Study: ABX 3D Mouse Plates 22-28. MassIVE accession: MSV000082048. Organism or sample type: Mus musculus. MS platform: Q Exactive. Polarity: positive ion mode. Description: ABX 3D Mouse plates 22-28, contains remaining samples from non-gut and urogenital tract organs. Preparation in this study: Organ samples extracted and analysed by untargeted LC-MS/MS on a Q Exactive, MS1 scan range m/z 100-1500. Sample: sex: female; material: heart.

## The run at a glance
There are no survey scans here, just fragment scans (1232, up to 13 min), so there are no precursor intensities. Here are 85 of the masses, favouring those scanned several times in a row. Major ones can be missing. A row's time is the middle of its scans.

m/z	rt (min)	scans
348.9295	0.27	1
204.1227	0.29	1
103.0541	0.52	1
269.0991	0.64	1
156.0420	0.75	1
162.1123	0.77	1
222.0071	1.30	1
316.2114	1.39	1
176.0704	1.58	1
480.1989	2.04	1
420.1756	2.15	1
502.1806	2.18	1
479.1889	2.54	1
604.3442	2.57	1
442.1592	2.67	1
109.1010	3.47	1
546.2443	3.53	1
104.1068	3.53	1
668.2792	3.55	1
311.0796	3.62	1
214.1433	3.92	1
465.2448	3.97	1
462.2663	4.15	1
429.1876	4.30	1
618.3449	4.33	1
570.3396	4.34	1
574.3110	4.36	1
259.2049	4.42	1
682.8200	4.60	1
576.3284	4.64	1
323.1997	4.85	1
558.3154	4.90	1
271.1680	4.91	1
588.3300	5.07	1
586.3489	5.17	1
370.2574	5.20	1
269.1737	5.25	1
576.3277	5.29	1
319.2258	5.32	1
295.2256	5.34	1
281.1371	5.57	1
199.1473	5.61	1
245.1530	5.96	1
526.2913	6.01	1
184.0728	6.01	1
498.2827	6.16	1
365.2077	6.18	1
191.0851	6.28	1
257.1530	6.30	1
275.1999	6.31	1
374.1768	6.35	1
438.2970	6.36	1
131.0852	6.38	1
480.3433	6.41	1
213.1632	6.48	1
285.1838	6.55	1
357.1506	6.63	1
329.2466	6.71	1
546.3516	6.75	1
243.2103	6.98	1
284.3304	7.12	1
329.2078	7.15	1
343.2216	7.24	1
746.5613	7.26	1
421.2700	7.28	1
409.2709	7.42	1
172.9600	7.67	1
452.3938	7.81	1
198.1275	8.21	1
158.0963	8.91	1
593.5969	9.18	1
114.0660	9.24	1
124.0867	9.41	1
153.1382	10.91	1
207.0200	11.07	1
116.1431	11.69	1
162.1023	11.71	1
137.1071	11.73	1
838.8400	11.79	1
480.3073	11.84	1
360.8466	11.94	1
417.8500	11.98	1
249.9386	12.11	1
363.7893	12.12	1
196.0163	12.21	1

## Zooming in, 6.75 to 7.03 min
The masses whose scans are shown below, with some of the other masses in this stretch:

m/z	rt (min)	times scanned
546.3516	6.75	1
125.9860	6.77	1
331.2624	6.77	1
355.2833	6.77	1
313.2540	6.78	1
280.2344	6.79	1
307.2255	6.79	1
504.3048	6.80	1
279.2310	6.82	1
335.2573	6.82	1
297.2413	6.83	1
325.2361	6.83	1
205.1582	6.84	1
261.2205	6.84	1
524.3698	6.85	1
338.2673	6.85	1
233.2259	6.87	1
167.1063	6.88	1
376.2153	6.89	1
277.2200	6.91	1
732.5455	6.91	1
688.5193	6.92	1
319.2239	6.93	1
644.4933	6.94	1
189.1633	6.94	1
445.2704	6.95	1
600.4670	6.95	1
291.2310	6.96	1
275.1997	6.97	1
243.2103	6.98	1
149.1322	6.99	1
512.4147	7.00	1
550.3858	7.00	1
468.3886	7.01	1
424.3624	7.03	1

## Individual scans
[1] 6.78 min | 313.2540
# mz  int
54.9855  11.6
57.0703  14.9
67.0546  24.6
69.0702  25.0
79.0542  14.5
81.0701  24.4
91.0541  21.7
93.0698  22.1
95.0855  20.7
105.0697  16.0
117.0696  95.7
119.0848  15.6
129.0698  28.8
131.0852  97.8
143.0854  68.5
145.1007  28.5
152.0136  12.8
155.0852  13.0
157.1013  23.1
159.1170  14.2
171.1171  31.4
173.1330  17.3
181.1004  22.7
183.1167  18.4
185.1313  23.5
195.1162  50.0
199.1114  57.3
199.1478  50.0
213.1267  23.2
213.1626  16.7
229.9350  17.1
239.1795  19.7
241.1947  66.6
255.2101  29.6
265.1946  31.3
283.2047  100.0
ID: By mass alone: 171.1171 C13H15+, 159.1170 C12H15+, 157.1013 C12H13+, 155.0852 C12H11+, 145.1007 C11H13+, 143.0854 C11H11+, 131.0852 C10H11+, 129.0698 C10H9+, 117.0696 C9H9+, 105.0697 C8H9+, 95.0855 C7H11+, 93.0698 C7H9+, 91.0541 C7H7+, 81.0701 C6H9+, 79.0542 C6H7+, 69.0702 C5H9+, 67.0546 C5H7+, 57.0703 C4H9+. Possible markers: 91.0541 (benzyl or tropylium). Formula: undetermined. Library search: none.

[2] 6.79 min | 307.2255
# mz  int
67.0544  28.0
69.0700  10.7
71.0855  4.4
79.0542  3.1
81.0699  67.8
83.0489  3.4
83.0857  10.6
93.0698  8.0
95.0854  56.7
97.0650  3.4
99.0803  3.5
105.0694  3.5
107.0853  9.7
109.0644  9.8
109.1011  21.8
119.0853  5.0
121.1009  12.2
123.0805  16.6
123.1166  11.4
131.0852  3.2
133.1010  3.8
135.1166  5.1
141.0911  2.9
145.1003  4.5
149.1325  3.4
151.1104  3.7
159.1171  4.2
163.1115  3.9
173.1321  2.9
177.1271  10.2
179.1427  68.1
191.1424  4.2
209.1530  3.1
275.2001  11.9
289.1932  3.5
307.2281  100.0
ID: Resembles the [M+H-H2O]+ spectrum of FA 17:2;O (m/z 265.2162); the precursor differs by +C2H2O. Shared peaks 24, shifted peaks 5. Ion formula C19H31O3+. The link is tentative.
Peak formulas, by exact mass: 67.0544 C5H7+; 69.0700 C5H9+; 71.0855 C5H11+; 79.0542 C6H7+; 81.0699 C6H9+; 83.0489 C5H7O+; 83.0857 C6H11+; 93.0698 C7H9+; 95.0854 C7H11+; 97.0650 C6H9O+; 99.0803 C6H11O+; 105.0694 C8H9+; 107.0853 C8H11+; 109.0644 C7H9O+ (C12H22O2 lost); 109.1011 C8H13+ (C11H18O3 lost); 119.0853 C9H11+ (C10H20O3 lost); 121.1009 C9H13+ (C10H18O3 lost); 123.0805 C8H11O+ (C11H20O2 lost); 123.1166 C9H15+ (C10H16O3 lost); 131.0852 C10H11+ (C9H20O3 lost); 133.1010 C10H13+ (C9H18O3 lost); 135.1166 C10H15+ (C9H16O3 lost); 141.0911 C8H13O2+ (C11H18O lost); 145.1003 C11H13+ (C8H18O3 lost); 149.1325 C11H17+ (C8H14O3 lost); 159.1171 C12H15+ (C7H16O3 lost); 163.1115 C11H15O+ (C8H16O2 lost); 173.1321 C13H17+ (C6H14O3 lost); 177.1271 C12H17O+ (C7H14O2 lost); 179.1427 C12H19O+ (C7H12O2 lost); 191.1424 C13H19O+ (C6H12O2 lost); 307.2281 precursor

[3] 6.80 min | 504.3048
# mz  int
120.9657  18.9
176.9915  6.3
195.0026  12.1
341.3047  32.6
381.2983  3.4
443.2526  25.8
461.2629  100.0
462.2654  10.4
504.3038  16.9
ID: Lipid LPE 18:0 (C23H48NO7P, [M+Na]+), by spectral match. Branching and the place of the chain on the backbone are not determined. (lysophosphatidylethanolamine).
Peak formulas, by exact mass: 176.9915 C3H7NaO5P+; 195.0026 C3H9NaO6P+; 341.3047 C21H41O3+ (C2H7NNaO4P lost); 381.2983 C21H42NaO4+ (C2H6NO3P lost); 443.2526 C21H41NaO6P+ (C2H7NO lost); 461.2629 C21H43NaO7P+ (C2H5N lost); 504.3038 precursor

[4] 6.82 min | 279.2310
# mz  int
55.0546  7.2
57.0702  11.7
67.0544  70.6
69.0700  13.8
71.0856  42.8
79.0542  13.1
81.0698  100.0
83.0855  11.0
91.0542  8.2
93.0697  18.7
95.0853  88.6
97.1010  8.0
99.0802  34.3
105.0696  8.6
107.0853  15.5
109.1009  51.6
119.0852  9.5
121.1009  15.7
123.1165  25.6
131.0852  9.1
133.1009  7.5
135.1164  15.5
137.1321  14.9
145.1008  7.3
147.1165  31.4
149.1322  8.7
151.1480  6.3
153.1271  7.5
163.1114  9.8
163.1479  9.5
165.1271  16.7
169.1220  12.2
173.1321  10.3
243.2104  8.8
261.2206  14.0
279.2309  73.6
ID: Composition C18H31O2+; not identified further. Estimated probability 1.00. Class: Fatty Acyls.
Peak formulas, by exact mass: 55.0546 C4H7+; 57.0702 C4H9+; 67.0544 C5H7+; 69.0700 C5H9+; 71.0856 C5H11+; 79.0542 C6H7+; 81.0698 C6H9+ (C12H22O2 lost); 83.0855 C6H11+ (C12H20O2 lost); 91.0542 C7H7+ (C11H24O2 lost); 93.0697 C7H9+ (C11H22O2 lost); 95.0853 C7H11+ (C11H20O2 lost); 97.1010 C7H13+ (C11H18O2 lost); 99.0802 C6H11O+ (C12H20O lost); 105.0696 C8H9+ (C10H22O2 lost); 107.0853 C8H11+ (C10H20O2 lost); 109.1009 C8H13+ (C10H18O2 lost); 119.0852 C9H11+ (C9H20O2 lost); 121.1009 C9H13+ (C9H18O2 lost); 123.1165 C9H15+ (C9H16O2 lost); 131.0852 C10H11+; 133.1009 C10H13+ (C8H18O2 lost); 135.1164 C10H15+ (C8H16O2 lost); 137.1321 C10H17+ (C8H14O2 lost); 145.1008 C11H13+; 147.1165 C11H15+ (C7H16O2 lost); 149.1322 C11H17+ (C7H14O2 lost); 151.1480 C11H19+ (C7H12O2 lost); 153.1271 C10H17O+ (C8H14O lost); 163.1114 C11H15O+ (C7H16O lost); 163.1479 C12H19+ (C6H12O2 lost); 165.1271 C11H17O+ (C7H14O lost); 169.1220 C10H17O2+ (C8H14 lost); 243.2104 C18H27+ (2 H2O lost); 261.2206 C18H29O+ (H2O lost); 279.2309 precursor

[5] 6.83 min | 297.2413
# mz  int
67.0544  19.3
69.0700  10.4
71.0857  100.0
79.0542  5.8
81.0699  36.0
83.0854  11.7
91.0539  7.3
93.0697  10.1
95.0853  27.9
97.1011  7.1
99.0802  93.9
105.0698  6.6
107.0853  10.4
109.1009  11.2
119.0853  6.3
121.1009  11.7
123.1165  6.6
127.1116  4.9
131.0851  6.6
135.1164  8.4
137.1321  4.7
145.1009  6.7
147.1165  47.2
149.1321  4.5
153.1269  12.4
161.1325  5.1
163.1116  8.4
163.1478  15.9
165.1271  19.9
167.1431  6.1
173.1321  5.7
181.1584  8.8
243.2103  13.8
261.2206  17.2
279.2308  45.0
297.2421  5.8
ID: Ion C18H33O3+, likely [M+H]+ of C18H32O3; structure open. Estimated probability 0.81. Class: Fatty Acyls.
Peak formulas, by exact mass: 67.0544 C5H7+; 69.0700 C5H9+; 71.0857 C5H11+; 79.0542 C6H7+; 81.0699 C6H9+; 83.0854 C6H11+; 91.0539 C7H7+; 93.0697 C7H9+; 95.0853 C7H11+; 97.1011 C7H13+; 99.0802 C6H11O+ (C12H22O2 lost); 105.0698 C8H9+; 107.0853 C8H11+ (C10H22O3 lost); 109.1009 C8H13+ (C10H20O3 lost); 119.0853 C9H11+; 121.1009 C9H13+ (C9H20O3 lost); 123.1165 C9H15+ (C9H18O3 lost); 127.1116 C8H15O+ (C10H18O2 lost); 131.0851 C10H11+; 135.1164 C10H15+ (C8H18O3 lost); 137.1321 C10H17+ (C8H16O3 lost); 145.1009 C11H13+; 147.1165 C11H15+; 149.1321 C11H17+ (C7H16O3 lost); 153.1269 C10H17O+ (C8H16O2 lost); 161.1325 C12H17+; 163.1116 C11H15O+; 163.1478 C12H19+ (C6H14O3 lost); 165.1271 C11H17O+ (C7H16O2 lost); 167.1431 C11H19O+ (C7H14O2 lost); 181.1584 C12H21O+ (C6H12O2 lost); 243.2103 C18H27+ (3 H2O lost); 261.2206 C18H29O+ (2 H2O lost); 279.2308 C18H31O2+ (H2O lost); 297.2421 precursor

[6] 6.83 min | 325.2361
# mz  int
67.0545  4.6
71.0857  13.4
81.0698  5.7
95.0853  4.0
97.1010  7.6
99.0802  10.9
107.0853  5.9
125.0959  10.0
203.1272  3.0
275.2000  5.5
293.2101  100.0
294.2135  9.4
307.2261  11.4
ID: Tentatively the lipid FA 18:3;O2 methyl ester (C19H32O4, [M+H]+). Estimated probability 0.67.
Peak formulas, by exact mass: 67.0545 C5H7+; 71.0857 C5H11+; 81.0698 C6H9+; 97.1010 C7H13+; 99.0802 C6H11O+; 107.0853 C8H11+; 125.0959 C8H13O+; 275.2000 C18H27O2+; 293.2101 C18H29O3+ (CH4O lost); 307.2261 C19H31O3+ (H2O lost)

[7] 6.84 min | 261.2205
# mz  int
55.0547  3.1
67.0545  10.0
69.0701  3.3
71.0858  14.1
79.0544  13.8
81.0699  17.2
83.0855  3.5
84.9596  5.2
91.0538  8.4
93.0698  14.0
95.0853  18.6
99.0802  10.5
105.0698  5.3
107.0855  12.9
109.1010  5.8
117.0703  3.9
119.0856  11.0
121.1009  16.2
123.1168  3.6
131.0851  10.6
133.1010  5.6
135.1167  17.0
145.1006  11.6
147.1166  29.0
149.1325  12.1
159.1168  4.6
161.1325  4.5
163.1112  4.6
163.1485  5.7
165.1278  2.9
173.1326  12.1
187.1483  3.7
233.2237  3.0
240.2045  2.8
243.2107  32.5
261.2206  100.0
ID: Appears at about the same time as scan 5, and together they fit one molecule, C18H32O3, as [M+H]+ there and [M+H-2H2O]+ here. So this ion is probably C18H29O+.
Peak formulas, by exact mass: 55.0547 C4H7+; 67.0545 C5H7+ (C13H22O lost); 69.0701 C5H9+ (C13H20O lost); 71.0858 C5H11+ (C13H18O lost); 79.0544 C6H7+ (C12H22O lost); 81.0699 C6H9+ (C12H20O lost); 83.0855 C6H11+ (C12H18O lost); 91.0538 C7H7+ (C11H22O lost); 93.0698 C7H9+ (C11H20O lost); 95.0853 C7H11+ (C11H18O lost); 99.0802 C6H11O+ (C12H18 lost); 105.0698 C8H9+ (C10H20O lost); 107.0855 C8H11+ (C10H18O lost); 109.1010 C8H13+ (C10H16O lost); 117.0703 C9H9+ (C9H20O lost); 119.0856 C9H11+ (C9H18O lost); 121.1009 C9H13+ (C9H16O lost); 123.1168 C9H15+ (C9H14O lost); 131.0851 C10H11+ (C8H18O lost); 133.1010 C10H13+ (C8H16O lost); 135.1167 C10H15+ (C8H14O lost); 145.1006 C11H13+ (C7H16O lost); 147.1166 C11H15+ (C7H14O lost); 149.1325 C11H17+ (C7H12O lost); 159.1168 C12H15+ (C6H14O lost); 161.1325 C12H17+ (C6H12O lost); 163.1112 C11H15O+ (C7H14 lost); 163.1485 C12H19+ (C6H10O lost); 165.1278 C11H17O+ (C7H12 lost); 173.1326 C13H17+ (C5H12O lost); 187.1483 C14H19+ (C4H10O lost); 243.2107 C18H27+ (H2O lost); 261.2206 precursor

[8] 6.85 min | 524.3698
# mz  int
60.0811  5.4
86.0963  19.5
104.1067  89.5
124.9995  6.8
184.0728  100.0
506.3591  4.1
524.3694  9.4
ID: Fragments are those of a lysophosphatidylcholine. Mass fits LPC 18:0, C26H54NO7P, as [M+H]+. The spectrum gives chain length, not branching or attachment site.
Peak formulas, by exact mass: 60.0811 C3H10N+; 86.0963 C5H12N+; 104.1067 C5H14NO+; 124.9995 C2H6O4P+; 184.0728 C5H15NO4P+; 506.3591 C26H53NO6P+ (H2O lost); 524.3694 precursor

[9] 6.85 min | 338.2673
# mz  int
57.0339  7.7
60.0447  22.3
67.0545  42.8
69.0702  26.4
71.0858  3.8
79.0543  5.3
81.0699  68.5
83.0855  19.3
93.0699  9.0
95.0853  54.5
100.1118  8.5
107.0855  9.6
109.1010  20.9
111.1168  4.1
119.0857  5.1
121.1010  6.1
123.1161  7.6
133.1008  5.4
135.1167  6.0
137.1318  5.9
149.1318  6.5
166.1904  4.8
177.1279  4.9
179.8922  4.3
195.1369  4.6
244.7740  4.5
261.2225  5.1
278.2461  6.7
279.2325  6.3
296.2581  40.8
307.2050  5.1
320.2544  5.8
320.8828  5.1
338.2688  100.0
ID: Composition C20H36NO3+; not identified further. Estimated probability 1.00.
Peak formulas, by exact mass: 57.0339 C3H5O+; 60.0447 C2H6NO+; 67.0545 C5H7+; 69.0702 C5H9+; 71.0858 C5H11+; 79.0543 C6H7+; 81.0699 C6H9+; 83.0855 C6H11+; 93.0699 C7H9+; 95.0853 C7H11+; 100.1118 C6H14N+; 107.0855 C8H11+; 109.1010 C8H13+; 111.1168 C8H15+; 119.0857 C9H11+; 121.1010 C9H13+; 123.1161 C9H15+; 133.1008 C10H13+; 135.1167 C10H15+; 137.1318 C10H17+; 149.1318 C11H17+ (C9H19NO3 lost); 177.1279 C12H17O+ (C8H19NO2 lost); 195.1369 C12H19O2+ (C8H17NO lost); 279.2325 C18H31O2+ (C2H5NO lost); 296.2581 C18H34NO2+ (C2H2O lost); 338.2688 precursor

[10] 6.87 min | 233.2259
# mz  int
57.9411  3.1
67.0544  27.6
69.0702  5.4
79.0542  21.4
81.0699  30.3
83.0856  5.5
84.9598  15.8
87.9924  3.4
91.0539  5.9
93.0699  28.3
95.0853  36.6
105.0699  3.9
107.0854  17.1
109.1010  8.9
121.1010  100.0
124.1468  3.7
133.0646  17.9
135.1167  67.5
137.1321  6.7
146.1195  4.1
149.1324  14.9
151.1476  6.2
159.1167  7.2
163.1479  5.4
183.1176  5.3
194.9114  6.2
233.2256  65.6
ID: Composition C17H29+; not identified further. Estimated probability 1.00.
Ranked candidates for C17H30O [M+H-H2O]+: heptadeca-7,9,12-trien-6-ol, CCCCC=CCC=CC=CC(O)CCCCC 0.08; C=CCCCCCC(O)C=CC=CCCCCC (in silico) 0.04; something else 0.88
Peak formulas, by exact mass: 67.0544 C5H7+ (C12H22 lost); 69.0702 C5H9+ (C12H20 lost); 79.0542 C6H7+ (C11H22 lost); 81.0699 C6H9+ (C11H20 lost); 83.0856 C6H11+ (C11H18 lost); 91.0539 C7H7+ (C10H22 lost); 93.0699 C7H9+ (C10H20 lost); 95.0853 C7H11+ (C10H18 lost); 107.0854 C8H11+ (C9H18 lost); 109.1010 C8H13+ (C9H16 lost); 121.1010 C9H13+ (C8H16 lost); 135.1167 C10H15+ (C7H14 lost); 137.1321 C10H17+ (C7H12 lost); 149.1324 C11H17+ (C6H12 lost); 151.1476 C11H19+ (C6H10 lost); 163.1479 C12H19+ (C5H10 lost); 233.2256 precursor

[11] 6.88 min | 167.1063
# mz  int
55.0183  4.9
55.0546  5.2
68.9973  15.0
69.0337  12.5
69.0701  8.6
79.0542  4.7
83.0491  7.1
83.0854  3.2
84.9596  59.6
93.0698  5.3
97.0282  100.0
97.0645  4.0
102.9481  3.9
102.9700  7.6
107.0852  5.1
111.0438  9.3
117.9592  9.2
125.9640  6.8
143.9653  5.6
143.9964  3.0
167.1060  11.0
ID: Composition C10H15O2+; not identified further. Estimated probability 0.98.
Peak formulas, by exact mass: 55.0183 C3H3O+ (C7H12O lost); 55.0546 C4H7+ (C6H8O2 lost); 68.9973 C3HO2+ (C7H14 lost); 69.0337 C4H5O+ (C6H10O lost); 69.0701 C5H9+ (C5H6O2 lost); 79.0542 C6H7+ (C4H8O2 lost); 83.0491 C5H7O+ (C5H8O lost); 93.0698 C7H9+ (C3H6O2 lost); 97.0282 C5H5O2+ (C5H10 lost); 107.0852 C8H11+ (C2H4O2 lost); 111.0438 C6H7O2+ (C4H8 lost); 167.1060 precursor

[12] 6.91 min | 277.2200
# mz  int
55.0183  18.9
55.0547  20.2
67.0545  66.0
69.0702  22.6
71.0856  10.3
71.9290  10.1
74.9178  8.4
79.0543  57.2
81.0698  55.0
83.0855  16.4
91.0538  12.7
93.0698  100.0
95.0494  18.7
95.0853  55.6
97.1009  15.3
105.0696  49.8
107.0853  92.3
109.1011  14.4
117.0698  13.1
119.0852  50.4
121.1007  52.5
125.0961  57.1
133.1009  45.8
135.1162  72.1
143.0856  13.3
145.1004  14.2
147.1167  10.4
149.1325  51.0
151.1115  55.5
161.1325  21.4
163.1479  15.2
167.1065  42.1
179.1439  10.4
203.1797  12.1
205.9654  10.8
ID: By mass alone: 71.0856 C5H11+, 69.0702 C5H9+, 67.0545 C5H7+, 55.0547 C4H7+, 55.0183 C3H3O+. Formula: undetermined. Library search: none.

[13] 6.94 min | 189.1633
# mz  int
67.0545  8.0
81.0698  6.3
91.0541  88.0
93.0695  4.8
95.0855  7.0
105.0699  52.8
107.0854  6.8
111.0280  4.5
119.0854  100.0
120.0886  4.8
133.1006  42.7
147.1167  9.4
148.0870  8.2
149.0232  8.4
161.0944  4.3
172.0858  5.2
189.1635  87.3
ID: Composition C14H21+; not identified further. Estimated probability 1.00.
Peak formulas, by exact mass: 67.0545 C5H7+ (C9H14 lost); 81.0698 C6H9+ (C8H12 lost); 91.0541 C7H7+ (C7H14 lost); 93.0695 C7H9+ (C7H12 lost); 95.0855 C7H11+ (C7H10 lost); 105.0699 C8H9+ (C6H12 lost); 107.0854 C8H11+ (C6H10 lost); 119.0854 C9H11+ (C5H10 lost); 133.1006 C10H13+ (C4H8 lost); 147.1167 C11H15+ (C3H6 lost); 189.1635 precursor

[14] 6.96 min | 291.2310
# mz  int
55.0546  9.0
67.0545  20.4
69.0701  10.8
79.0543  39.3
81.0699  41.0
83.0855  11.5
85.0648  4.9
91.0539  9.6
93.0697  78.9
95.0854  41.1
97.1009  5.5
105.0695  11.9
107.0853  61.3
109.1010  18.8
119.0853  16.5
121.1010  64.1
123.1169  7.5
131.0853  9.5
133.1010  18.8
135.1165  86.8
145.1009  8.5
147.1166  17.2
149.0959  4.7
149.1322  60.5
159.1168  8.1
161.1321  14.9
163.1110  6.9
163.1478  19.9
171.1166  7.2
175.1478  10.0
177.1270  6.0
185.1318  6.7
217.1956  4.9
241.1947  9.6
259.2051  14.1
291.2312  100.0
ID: Composition C19H31O2+; not identified further. Estimated probability 1.00. Class: Fatty Acyls.
Peak formulas, by exact mass: 55.0546 C4H7+; 67.0545 C5H7+; 69.0701 C5H9+; 79.0543 C6H7+; 81.0699 C6H9+; 83.0855 C6H11+; 85.0648 C5H9O+; 91.0539 C7H7+; 93.0697 C7H9+ (C12H22O2 lost); 95.0854 C7H11+ (C12H20O2 lost); 97.1009 C7H13+ (C12H18O2 lost); 105.0695 C8H9+ (C11H22O2 lost); 107.0853 C8H11+ (C11H20O2 lost); 109.1010 C8H13+ (C11H18O2 lost); 119.0853 C9H11+ (C10H20O2 lost); 121.1010 C9H13+ (C10H18O2 lost); 123.1169 C9H15+ (C10H16O2 lost); 131.0853 C10H11+ (C9H20O2 lost); 133.1010 C10H13+ (C9H18O2 lost); 135.1165 C10H15+ (C9H16O2 lost); 145.1009 C11H13+ (C8H18O2 lost); 147.1166 C11H15+ (C8H16O2 lost); 149.0959 C10H13O+ (C9H18O lost); 149.1322 C11H17+ (C8H14O2 lost); 159.1168 C12H15+ (C7H16O2 lost); 161.1321 C12H17+ (C7H14O2 lost); 163.1110 C11H15O+ (C8H16O lost); 163.1478 C12H19+ (C7H12O2 lost); 175.1478 C13H19+ (C6H12O2 lost); 177.1270 C12H17O+ (C7H14O lost); 217.1956 C16H25+ (C3H6O2 lost); 241.1947 C18H25+; 259.2051 C18H27O+ (CH4O lost); 291.2312 precursor

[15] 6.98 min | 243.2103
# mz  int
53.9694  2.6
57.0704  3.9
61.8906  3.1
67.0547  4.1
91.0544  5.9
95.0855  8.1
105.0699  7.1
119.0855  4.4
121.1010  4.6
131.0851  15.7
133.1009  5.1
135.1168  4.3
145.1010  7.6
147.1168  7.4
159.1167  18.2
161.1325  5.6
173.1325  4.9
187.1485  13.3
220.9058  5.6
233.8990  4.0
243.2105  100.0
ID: Composition C18H27+; not identified further. Estimated probability 1.00.
Ranked candidates for C18H28O [M+H-H2O]+: CCC=CCC=CCC=CC=CC(O)CC=CCC (in silico) 0.04; CCC=CCC=CC=CC(O)CC=CCC=CCC (in silico) 0.03; CCC=CCC=CCC=CCC=CC=CC(O)CC (in silico) 0.03; something else 0.90
Peak formulas, by exact mass: 57.0704 C4H9+ (C14H18 lost); 67.0547 C5H7+ (C13H20 lost); 91.0544 C7H7+ (C11H20 lost); 95.0855 C7H11+ (C11H16 lost); 105.0699 C8H9+ (C10H18 lost); 119.0855 C9H11+ (C9H16 lost); 121.1010 C9H13+ (C9H14 lost); 131.0851 C10H11+ (C8H16 lost); 133.1009 C10H13+ (C8H14 lost); 135.1168 C10H15+ (C8H12 lost); 145.1010 C11H13+ (C7H14 lost); 147.1168 C11H15+ (C7H12 lost); 159.1167 C12H15+ (C6H12 lost); 161.1325 C12H17+ (C6H10 lost); 173.1325 C13H17+ (C5H10 lost); 187.1485 C14H19+ (C4H8 lost); 243.2105 precursor

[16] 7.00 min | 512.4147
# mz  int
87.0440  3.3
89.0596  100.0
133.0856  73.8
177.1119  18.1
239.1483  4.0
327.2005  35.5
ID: Ion C26H58NO8+, likely [M+NH4]+ of C26H54O8; structure open. Estimated probability 0.96. Class: Organooxygen compounds.
Peak formulas, by exact mass: 89.0596 C4H9O2+; 133.0856 C6H13O3+; 177.1119 C8H17O4+; 239.1483 C10H23O6+; 327.2005 C14H31O8+ (C12H27N lost)

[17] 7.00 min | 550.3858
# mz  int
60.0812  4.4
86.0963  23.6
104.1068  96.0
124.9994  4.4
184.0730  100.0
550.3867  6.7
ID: [M+H]+ of LPC 20:1, C28H56NO7P (rule-based lipid annotation). Double-bond position and branching are not determined.
Peak formulas, by exact mass: 60.0812 C3H10N+; 86.0963 C5H12N+; 104.1068 C5H14NO+; 124.9994 C2H6O4P+; 184.0730 C5H15NO4P+; 550.3867 precursor

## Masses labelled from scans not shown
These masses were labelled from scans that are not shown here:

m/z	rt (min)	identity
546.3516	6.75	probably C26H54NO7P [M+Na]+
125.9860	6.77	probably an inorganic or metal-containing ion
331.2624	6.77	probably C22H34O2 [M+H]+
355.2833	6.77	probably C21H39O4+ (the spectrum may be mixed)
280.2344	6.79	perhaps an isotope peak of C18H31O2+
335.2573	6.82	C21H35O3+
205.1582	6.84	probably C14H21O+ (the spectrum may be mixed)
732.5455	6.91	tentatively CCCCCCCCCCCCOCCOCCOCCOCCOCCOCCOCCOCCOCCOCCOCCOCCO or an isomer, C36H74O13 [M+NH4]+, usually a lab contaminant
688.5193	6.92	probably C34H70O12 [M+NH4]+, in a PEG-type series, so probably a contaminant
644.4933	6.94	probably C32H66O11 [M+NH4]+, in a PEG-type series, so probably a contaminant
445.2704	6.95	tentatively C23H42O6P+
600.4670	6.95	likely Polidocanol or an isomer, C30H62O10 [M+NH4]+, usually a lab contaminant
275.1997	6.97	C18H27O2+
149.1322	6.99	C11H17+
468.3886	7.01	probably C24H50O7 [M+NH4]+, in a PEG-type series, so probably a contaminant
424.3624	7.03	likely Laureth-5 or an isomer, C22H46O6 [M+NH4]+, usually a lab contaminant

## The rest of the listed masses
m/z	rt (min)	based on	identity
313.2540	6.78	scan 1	not assigned
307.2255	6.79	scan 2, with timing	probably [M+H-H2O]+ of the molecule that gives 325.2361 (tentatively FA 18:3;O2 methyl ester)
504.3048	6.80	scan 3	putatively LPE 18:0, C23H48NO7P [M+Na]+
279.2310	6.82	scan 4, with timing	probably [M+H-H2O]+ of the molecule that gives 297.2413 (C18H32O3)
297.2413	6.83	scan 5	probably C18H32O3 [M+H]+
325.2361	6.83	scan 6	tentatively FA 18:3;O2 methyl ester, C19H32O4 [M+H]+
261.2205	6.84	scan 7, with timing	probably [M+H-2H2O]+ of the molecule that gives 297.2413 (C18H32O3)
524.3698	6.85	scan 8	LPC 18:0, C26H54NO7P [M+H]+
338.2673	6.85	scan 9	C20H36NO3+
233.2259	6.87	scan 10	C17H29+
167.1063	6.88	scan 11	C10H15O2+
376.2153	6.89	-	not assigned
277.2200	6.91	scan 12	not assigned
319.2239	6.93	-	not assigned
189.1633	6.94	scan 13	C14H21+
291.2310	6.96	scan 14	C19H31O2+
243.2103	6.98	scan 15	C18H27+
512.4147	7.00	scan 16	probably C26H54O8 [M+NH4]+, in a PEG-type series, so probably a contaminant
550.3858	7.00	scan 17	LPC 20:1, C28H56NO7P [M+H]+

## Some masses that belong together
- At 6.83 min, 3 masses probably come from one molecule, C18H32O3: 297.2413 [M+H]+, 279.2310 [M+H-H2O]+ and 261.2205 [M+H-2H2O]+.
- At 6.83 min, 2 masses probably come from one molecule, tentatively FA 18:3;O2 methyl ester (C19H32O4): 325.2361 [M+H]+ and 307.2255 [M+H-H2O]+.